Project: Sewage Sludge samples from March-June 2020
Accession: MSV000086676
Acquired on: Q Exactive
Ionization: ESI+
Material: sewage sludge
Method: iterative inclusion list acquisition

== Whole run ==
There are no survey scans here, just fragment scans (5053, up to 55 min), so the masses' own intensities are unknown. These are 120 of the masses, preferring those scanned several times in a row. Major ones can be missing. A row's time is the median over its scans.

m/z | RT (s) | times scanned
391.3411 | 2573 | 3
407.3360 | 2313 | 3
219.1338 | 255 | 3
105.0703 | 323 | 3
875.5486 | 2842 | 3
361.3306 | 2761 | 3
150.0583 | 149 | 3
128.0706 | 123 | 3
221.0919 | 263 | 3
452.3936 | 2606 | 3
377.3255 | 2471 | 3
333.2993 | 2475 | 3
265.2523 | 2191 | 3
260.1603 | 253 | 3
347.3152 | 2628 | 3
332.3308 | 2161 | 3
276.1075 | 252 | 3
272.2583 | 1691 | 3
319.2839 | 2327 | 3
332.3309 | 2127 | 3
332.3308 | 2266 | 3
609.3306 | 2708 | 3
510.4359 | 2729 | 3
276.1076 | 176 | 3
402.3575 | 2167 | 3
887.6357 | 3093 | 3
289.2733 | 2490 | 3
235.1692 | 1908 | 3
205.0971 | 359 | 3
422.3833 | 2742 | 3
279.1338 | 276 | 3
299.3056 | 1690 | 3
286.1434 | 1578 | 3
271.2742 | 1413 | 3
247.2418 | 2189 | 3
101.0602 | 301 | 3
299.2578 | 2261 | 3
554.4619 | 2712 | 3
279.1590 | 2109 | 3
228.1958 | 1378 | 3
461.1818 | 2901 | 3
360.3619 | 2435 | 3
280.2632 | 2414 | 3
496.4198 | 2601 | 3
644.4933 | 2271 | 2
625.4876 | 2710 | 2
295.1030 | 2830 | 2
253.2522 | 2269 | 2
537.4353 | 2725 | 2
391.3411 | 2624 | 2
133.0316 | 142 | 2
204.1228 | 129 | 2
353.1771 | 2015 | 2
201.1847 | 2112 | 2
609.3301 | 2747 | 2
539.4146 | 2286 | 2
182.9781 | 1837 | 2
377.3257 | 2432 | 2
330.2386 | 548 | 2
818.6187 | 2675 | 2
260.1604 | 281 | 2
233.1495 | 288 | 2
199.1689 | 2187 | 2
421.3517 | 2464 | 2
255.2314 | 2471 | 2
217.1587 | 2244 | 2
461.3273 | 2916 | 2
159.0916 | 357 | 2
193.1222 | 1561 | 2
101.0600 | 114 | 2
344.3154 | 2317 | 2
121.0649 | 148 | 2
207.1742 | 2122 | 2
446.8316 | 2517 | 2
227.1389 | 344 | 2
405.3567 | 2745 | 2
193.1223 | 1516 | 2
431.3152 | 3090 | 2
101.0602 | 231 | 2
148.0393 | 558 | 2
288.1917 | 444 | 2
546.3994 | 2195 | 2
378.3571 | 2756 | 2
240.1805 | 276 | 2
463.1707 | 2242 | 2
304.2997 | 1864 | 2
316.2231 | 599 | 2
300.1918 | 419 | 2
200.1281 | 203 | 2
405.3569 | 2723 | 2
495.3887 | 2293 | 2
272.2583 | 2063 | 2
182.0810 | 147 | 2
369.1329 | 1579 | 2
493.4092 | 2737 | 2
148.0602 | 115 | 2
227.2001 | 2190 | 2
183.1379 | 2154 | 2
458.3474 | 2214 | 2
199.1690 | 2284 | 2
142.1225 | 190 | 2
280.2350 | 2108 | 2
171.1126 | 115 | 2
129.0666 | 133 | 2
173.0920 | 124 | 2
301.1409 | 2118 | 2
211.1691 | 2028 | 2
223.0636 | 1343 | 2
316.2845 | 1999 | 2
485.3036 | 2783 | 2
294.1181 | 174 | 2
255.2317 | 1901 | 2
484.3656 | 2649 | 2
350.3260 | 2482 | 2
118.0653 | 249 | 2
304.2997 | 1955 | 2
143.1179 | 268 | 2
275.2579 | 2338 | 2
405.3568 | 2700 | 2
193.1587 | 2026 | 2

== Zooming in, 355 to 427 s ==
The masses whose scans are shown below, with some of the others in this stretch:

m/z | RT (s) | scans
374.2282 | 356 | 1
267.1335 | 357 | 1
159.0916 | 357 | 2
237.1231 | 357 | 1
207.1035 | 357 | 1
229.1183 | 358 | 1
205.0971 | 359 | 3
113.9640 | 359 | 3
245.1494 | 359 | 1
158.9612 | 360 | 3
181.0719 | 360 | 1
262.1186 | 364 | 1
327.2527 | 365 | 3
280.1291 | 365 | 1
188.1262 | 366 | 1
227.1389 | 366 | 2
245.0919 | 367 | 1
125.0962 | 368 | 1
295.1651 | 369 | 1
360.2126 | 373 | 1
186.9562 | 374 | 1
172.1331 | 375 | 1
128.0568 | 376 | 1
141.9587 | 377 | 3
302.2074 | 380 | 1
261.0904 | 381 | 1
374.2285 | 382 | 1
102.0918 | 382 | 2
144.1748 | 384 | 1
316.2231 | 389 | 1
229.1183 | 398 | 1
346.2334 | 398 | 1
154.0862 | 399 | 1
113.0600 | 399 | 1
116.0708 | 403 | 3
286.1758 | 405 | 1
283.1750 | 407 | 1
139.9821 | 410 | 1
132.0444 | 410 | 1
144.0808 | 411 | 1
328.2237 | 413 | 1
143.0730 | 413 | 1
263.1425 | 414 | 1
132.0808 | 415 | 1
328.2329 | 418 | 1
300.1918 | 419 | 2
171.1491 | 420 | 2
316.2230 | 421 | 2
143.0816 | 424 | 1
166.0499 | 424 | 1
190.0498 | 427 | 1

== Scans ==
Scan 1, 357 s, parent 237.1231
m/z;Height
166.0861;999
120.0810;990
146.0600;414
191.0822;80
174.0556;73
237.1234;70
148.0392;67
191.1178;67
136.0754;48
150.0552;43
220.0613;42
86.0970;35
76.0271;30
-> C12H17N2O3+; most likely C12H16N2O3 as [M+H]+. No structure assigned. (p = 0.96).
Possible structures for C12H16N2O3 [M+H]+ (probability): Ala-phe, CC(N)C(=O)NC(Cc1ccccc1)C(=O)O (30%); something else (70%)
Peak formulas, by exact mass: 120.0810: C8H10N+; 136.0754: C8H10NO+; 146.0600: C9H8NO+; 148.0392: C8H6NO2+; 150.0552: C8H8NO2+; 166.0861: C9H12NO2+; 174.0556: C10H8NO2+; 191.0822: C10H11N2O2+; 191.1178: C11H15N2O+; 237.1234: C12H17N2O3+ precursor

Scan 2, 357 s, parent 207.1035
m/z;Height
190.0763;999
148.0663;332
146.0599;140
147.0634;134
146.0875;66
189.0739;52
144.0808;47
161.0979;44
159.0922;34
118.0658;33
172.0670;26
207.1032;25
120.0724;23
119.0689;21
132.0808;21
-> The ion is C11H13N2O2+. The selected precursor is its M+2 isotope peak.

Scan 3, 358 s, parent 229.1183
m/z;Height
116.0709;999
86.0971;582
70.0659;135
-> Best ion formula, uncertain: C10H17N2O4+. (p = 0.59).
Peak formulas, by exact mass: 70.0659: C4H8N+; 86.0971: C5H12N+; 116.0709: C5H10NO2+

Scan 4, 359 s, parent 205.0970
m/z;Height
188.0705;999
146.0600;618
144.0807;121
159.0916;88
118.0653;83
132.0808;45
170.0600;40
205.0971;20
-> Neutral formula C11H12N2O2 ([M+H]+); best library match Tryptophan, SMILES NC(Cc1c[nH]c2ccccc12)C(=O)O. The isomer O=C(O)CNCc1c[nH]c2ccccc12 fits about as well.
Peak formulas, by exact mass: 118.0653: C8H8N+; 132.0808: C9H10N+; 144.0807: C10H10N+; 146.0600: C9H8NO+; 159.0916: C10H11N2+; 170.0600: C11H8NO+; 188.0705: C11H10NO2+; 205.0971: C11H13N2O2+ precursor

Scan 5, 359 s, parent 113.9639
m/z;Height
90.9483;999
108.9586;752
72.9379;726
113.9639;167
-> Probably not a sample metabolite as such: iron adduct ion, FeC2H4NO+. (p = 0.97)

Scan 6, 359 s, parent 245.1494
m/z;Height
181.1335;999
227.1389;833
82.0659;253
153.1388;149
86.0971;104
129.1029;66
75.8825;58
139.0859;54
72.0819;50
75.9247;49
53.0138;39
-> C11H21N2O4+; most likely C11H20N2O4 as [M+H]+. No structure assigned. (p = 0.78).
Peak formulas, by exact mass: 72.0819: C4H10N+; 82.0659: C5H8N+; 86.0971: C5H12N+; 129.1029: C6H13N2O+; 153.1388: C9H17N2+; 181.1335: C10H17N2O+; 227.1389: C11H19N2O3+

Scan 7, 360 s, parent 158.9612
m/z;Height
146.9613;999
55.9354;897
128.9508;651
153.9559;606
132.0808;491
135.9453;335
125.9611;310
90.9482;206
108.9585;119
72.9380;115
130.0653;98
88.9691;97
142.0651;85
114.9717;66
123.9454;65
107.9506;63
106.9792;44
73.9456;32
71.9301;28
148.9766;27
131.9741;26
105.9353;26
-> Likely inorganic or metal-containing ion. (p = 0.80)

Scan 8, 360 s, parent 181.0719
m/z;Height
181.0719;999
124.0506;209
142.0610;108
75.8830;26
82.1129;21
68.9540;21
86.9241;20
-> Tentatively Theophylline, Cn1c(=O)c2[nH]cnc2n(C)c1=O or a related isomer (C7H8N4O2, [M+H]+). (p = 0.66).
Possible structures for C7H8N4O2 [M+H]+ (probability): Theophylline, Cn1c(=O)c2[nH]cnc2n(C)c1=O (48%); Paraxanthine, Cn1c(O)nc2ncn(C)c2c1=O (15%); 3,7-dimethyl-9H-purine-6,8-dione, Cn1cnc(=O)c2c1[nH]c(=O)n2C (10%); something else (27%)
Peak formulas, by exact mass: 124.0506: C5H6N3O+; 142.0610: C5H8N3O2+; 181.0719: C7H9N4O2+ precursor

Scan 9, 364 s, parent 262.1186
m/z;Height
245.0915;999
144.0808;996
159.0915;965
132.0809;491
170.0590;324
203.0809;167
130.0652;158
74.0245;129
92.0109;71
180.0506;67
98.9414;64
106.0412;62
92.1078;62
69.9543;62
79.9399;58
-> C13H15N3O3, seen as [M+H]+. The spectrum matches Trp-gly, NC(Cc1c[nH]c2ccccc12)C(=O)NCC(=O)O (MSI level 2).
Peak formulas, by exact mass: 74.0245: C2H4NO2+; 130.0652: C9H8N+ indolylmethyl (quinolinium); 132.0809: C9H10N+ from *Cc1c[nH]c2ccccc12; 144.0808: C10H10N+; 159.0915: C10H11N2+ tryptophan immonium

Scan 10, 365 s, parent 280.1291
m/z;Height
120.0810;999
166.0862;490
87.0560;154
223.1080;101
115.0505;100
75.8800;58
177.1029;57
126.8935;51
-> [M+H]+ of C13H17N3O4; probably Gly-Gly-Phe, NCC(=O)NCC(=O)NC(Cc1ccccc1)C(=O)O or a near isomer. (p = 0.74). Class: Carboxylic acids and derivatives.
Peak formulas, by exact mass: 87.0560: C3H7N2O+; 115.0505: C4H7N2O2+; 120.0810: C8H10N+; 166.0862: C9H12NO2+; 177.1029: C10H13N2O+; 223.1080: C11H15N2O3+

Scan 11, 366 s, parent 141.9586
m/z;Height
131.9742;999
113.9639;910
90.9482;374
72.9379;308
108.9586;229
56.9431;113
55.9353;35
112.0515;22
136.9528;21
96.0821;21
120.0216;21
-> Likely inorganic or metal-containing ion. (p = 0.80)

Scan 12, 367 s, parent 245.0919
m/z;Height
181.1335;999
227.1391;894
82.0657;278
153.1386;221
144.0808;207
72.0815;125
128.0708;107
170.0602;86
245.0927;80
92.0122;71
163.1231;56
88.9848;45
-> Comes out with scan 9, and together they fit one molecule, C13H15N3O3, as [M+H]+ there and [M+H-NH3]+ here. That would make the ion C13H13N2O3+.

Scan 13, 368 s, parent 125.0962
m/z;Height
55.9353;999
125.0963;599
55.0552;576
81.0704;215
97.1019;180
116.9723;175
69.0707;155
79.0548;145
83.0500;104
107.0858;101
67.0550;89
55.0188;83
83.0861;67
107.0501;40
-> The ion is C8H13O+. (p = 0.95).
Peak formulas, by exact mass: 55.0188: C3H3O+; 55.0552: C4H7+; 67.0550: C5H7+; 69.0707: C5H9+; 79.0548: C6H7+; 81.0704: C6H9+; 83.0500: C5H7O+; 83.0861: C6H11+; 97.1019: C7H13+; 107.0858: C8H11+; 125.0963: C8H13O+ precursor

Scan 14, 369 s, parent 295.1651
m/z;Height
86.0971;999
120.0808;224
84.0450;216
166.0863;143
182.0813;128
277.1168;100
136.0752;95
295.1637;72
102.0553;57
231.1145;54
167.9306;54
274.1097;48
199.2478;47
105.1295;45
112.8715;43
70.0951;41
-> Tentatively H-Leu-Tyr-OH, CC(C)CC(N)C(=O)NC(Cc1ccc(O)cc1)C(=O)O or a related isomer (C15H22N2O4, [M+H]+). (p = 0.55).
Peak formulas, by exact mass: 84.0450: C4H6NO+; 86.0971: C5H12N+; 102.0553: C4H8NO2+; 120.0808: C8H10N+; 136.0752: C8H10NO+; 166.0863: C9H12NO2+; 182.0813: C9H12NO3+; 231.1145: C13H15N2O2+; 295.1637: C15H23N2O4+ precursor

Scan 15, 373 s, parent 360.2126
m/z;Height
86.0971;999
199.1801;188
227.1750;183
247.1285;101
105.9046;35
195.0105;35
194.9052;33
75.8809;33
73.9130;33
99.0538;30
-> C16H30N3O6+; most likely C16H29N3O6 as [M+H]+. No structure assigned. (p = 0.98).
Possible structures for C16H29N3O6 [M+H]+ (probability): Ile-Ile-Asp, CCC(C)C(N)C(=O)NC(C(=O)NC(CC(=O)O)C(=O)O)C(C)CC (11%); Ile-Leu-Asp, CCC(C)C(N)C(=O)NC(CC(C)C)C(=O)NC(CC(=O)O)C(=O)O (9%); Leu-Ile-Asp, CCC(C)C(NC(=O)C(N)CC(C)C)C(=O)NC(CC(=O)O)C(=O)O (8%); Leu-Leu-Asp, CC(C)CC(N)C(=O)NC(CC(C)C)C(=O)NC(CC(=O)O)C(=O)O (6%); something else (66%)
Peak formulas, by exact mass: 86.0971: C5H12N+

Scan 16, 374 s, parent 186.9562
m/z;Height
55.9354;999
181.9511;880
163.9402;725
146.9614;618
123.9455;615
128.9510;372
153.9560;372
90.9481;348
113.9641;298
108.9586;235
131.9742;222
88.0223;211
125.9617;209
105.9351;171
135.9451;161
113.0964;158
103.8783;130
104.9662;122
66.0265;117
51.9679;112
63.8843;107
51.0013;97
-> Likely inorganic or metal-containing ion. (p = 0.80)

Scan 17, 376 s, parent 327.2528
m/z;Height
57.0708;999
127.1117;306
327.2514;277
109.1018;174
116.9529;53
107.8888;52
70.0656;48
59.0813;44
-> Best ion formula, uncertain: C19H35O4+.
Peak formulas, by exact mass: 57.0708: C4H9+; 109.1018: C8H13+; 127.1117: C8H15O+; 327.2514: C19H35O4+ precursor

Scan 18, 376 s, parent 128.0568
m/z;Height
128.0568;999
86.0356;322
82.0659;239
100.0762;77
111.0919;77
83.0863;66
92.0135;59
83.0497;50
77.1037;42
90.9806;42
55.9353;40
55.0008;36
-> Likely Ammeline, Nc1nc(N)nc(O)n1 (C3H5N5O, [M+H]+).

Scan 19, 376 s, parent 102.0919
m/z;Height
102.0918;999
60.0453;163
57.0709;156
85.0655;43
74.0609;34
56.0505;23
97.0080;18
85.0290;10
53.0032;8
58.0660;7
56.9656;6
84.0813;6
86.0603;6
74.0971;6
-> Mass differences fit NH3 to 85.0655, C2H4 to 74.0609, C3H6 to 60.0453, CH3NO to 57.0709. Low-mass fragments fit 85.0655 C5H9O+. Formula: undetermined. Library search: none.

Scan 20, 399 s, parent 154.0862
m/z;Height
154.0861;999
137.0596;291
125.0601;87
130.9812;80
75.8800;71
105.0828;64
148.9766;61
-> The ion is C8H12NO2+. (p = 0.99).
Peak formulas, by exact mass: 125.0601: C7H9O2+; 137.0596: C8H9O2+; 154.0861: C8H12NO2+ precursor

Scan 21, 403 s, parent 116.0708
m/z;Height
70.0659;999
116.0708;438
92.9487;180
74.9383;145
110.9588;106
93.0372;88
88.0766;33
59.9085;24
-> The ion is C5H10NO2+. (p = 0.99). Class: Carboxylic acids and derivatives. May be an in-source fragment.
Peak formulas, by exact mass: 70.0659: C4H8N+; 116.0708: C5H10NO2+ precursor

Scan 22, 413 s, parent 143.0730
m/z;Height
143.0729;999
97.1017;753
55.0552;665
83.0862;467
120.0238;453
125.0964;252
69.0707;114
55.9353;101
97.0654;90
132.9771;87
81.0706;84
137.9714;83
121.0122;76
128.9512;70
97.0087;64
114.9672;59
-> Low-mass fragments fit 81.0706 C6H9+. Formula: undetermined. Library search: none.

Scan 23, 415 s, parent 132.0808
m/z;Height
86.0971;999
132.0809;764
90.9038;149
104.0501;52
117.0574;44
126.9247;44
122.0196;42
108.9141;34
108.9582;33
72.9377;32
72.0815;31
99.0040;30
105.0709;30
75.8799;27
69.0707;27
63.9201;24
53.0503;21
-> The ion is C9H10N+.

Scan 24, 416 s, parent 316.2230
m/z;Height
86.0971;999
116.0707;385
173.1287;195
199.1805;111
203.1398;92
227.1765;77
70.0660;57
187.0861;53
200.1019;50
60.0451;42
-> C15H30N3O4+; most likely C15H29N3O4 as [M+H]+. No structure assigned. (p = 0.99).
Peak formulas, by exact mass: 60.0451: C2H6NO+; 70.0660: C4H8N+; 86.0971: C5H12N+; 116.0707: C5H10NO2+; 173.1287: C8H17N2O2+; 199.1805: C11H23N2O+; 203.1398: C9H19N2O3+; 227.1765: C12H23N2O2+

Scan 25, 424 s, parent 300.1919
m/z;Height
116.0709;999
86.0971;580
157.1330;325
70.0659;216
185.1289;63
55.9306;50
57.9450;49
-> C14H26N3O4+; most likely C14H25N3O4 as [M+H]+. No structure assigned. (p = 1.00).
Possible structures for C14H25N3O4 [M+H]+ (probability): Ala-Ile-Pro, CCC(C)C(NC(=O)C(C)N)C(=O)N1CCCC1C(=O)O (11%); Ala-Leu-Pro, CC(C)CC(NC(=O)C(C)N)C(=O)N1CCCC1C(=O)O (9%); something else (80%)
Peak formulas, by exact mass: 70.0659: C4H8N+; 86.0971: C5H12N+; 116.0709: C5H10NO2+; 185.1289: C9H17N2O2+

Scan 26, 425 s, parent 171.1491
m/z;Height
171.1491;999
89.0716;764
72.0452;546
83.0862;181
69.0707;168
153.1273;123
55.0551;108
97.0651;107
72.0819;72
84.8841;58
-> C9H19N2O+; most likely C9H18N2O as [M+H]+. No structure assigned. (p = 0.91).
Possible structures for C9H18N2O [M+H]+ (probability): 3-Cyclohexyl-1,1-dimethylurea, CN(C)C(=O)NC1CCCCC1 (41%); something else (59%)
Peak formulas, by exact mass: 55.0551: C4H7+; 69.0707: C5H9+; 72.0452: C3H6NO+; 72.0819: C4H10N+; 83.0862: C6H11+; 89.0716: C3H9N2O+; 97.0651: C6H9O+; 171.1491: C9H19N2O+ precursor

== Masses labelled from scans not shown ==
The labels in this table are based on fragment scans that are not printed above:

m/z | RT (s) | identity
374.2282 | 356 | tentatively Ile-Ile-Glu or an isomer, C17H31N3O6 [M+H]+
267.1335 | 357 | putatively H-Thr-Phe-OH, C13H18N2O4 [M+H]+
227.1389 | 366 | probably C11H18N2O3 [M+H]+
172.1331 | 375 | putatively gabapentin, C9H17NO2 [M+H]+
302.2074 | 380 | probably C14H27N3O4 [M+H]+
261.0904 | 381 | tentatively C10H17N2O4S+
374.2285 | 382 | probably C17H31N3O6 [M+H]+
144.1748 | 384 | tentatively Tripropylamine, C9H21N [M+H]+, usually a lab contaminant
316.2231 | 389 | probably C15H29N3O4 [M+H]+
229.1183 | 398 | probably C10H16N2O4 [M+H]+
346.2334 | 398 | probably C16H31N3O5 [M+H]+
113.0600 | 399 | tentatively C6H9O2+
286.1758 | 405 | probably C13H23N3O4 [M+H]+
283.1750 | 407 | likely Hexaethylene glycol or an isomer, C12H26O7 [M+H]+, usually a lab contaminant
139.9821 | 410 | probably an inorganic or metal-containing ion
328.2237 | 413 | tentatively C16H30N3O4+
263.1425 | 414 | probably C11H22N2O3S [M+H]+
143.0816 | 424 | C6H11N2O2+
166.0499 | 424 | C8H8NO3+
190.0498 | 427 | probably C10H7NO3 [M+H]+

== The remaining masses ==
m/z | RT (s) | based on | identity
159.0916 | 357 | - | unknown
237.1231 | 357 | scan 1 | probably C12H16N2O3 [M+H]+
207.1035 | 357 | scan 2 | perhaps an isotope peak of C11H13N2O2+
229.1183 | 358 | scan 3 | tentatively C10H17N2O4+
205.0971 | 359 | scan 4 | putatively Tryptophan or an isomer, C11H12N2O2 [M+H]+
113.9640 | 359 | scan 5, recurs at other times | probably an iron adduct ion (perhaps background, or a peak's tail)
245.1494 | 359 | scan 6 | probably C11H20N2O4 [M+H]+
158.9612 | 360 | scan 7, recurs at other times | probably an inorganic or metal-containing ion (perhaps background, or a peak's tail)
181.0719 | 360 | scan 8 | tentatively Theophylline or an isomer, C7H8N4O2 [M+H]+
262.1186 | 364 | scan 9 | putatively Trp-gly, C13H15N3O3 [M+H]+
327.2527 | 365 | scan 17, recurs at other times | tentatively C19H35O4+ (perhaps background, or a peak's tail)
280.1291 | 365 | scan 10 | likely Gly-Gly-Phe or an isomer, C13H17N3O4 [M+H]+
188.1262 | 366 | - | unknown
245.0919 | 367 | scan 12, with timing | probably [M+H-NH3]+ of the molecule that gives 262.1186 (putatively Trp-gly)
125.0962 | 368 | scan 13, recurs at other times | C8H13O+ (perhaps background, or a peak's tail)
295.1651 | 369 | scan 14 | tentatively H-Leu-Tyr-OH or an isomer, C15H22N2O4 [M+H]+
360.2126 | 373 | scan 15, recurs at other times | probably C16H29N3O6 [M+H]+ (perhaps background, or a peak's tail)
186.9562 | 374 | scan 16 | probably an inorganic or metal-containing ion
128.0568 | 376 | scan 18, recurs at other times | likely Ammeline, C3H5N5O [M+H]+ (perhaps background, or a peak's tail)
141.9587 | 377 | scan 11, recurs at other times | probably an inorganic or metal-containing ion (perhaps background, or a peak's tail)
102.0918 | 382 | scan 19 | unknown
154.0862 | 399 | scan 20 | C8H12NO2+
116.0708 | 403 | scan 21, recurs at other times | C5H10NO2+ (perhaps background, or a peak's tail)
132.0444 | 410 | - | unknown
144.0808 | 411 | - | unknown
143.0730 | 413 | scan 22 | unknown
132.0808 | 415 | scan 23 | probably C9H10N+
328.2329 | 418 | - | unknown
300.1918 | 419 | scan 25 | probably C14H25N3O4 [M+H]+
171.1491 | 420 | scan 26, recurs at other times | probably C9H18N2O [M+H]+ (perhaps background, or a peak's tail)
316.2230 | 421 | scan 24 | probably C15H29N3O4 [M+H]+

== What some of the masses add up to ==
- At 364 s, 2 masses probably come from one molecule, putatively Trp-gly (C13H15N3O3): 262.1186 [M+H]+ and 245.0919 [M+H-NH3]+.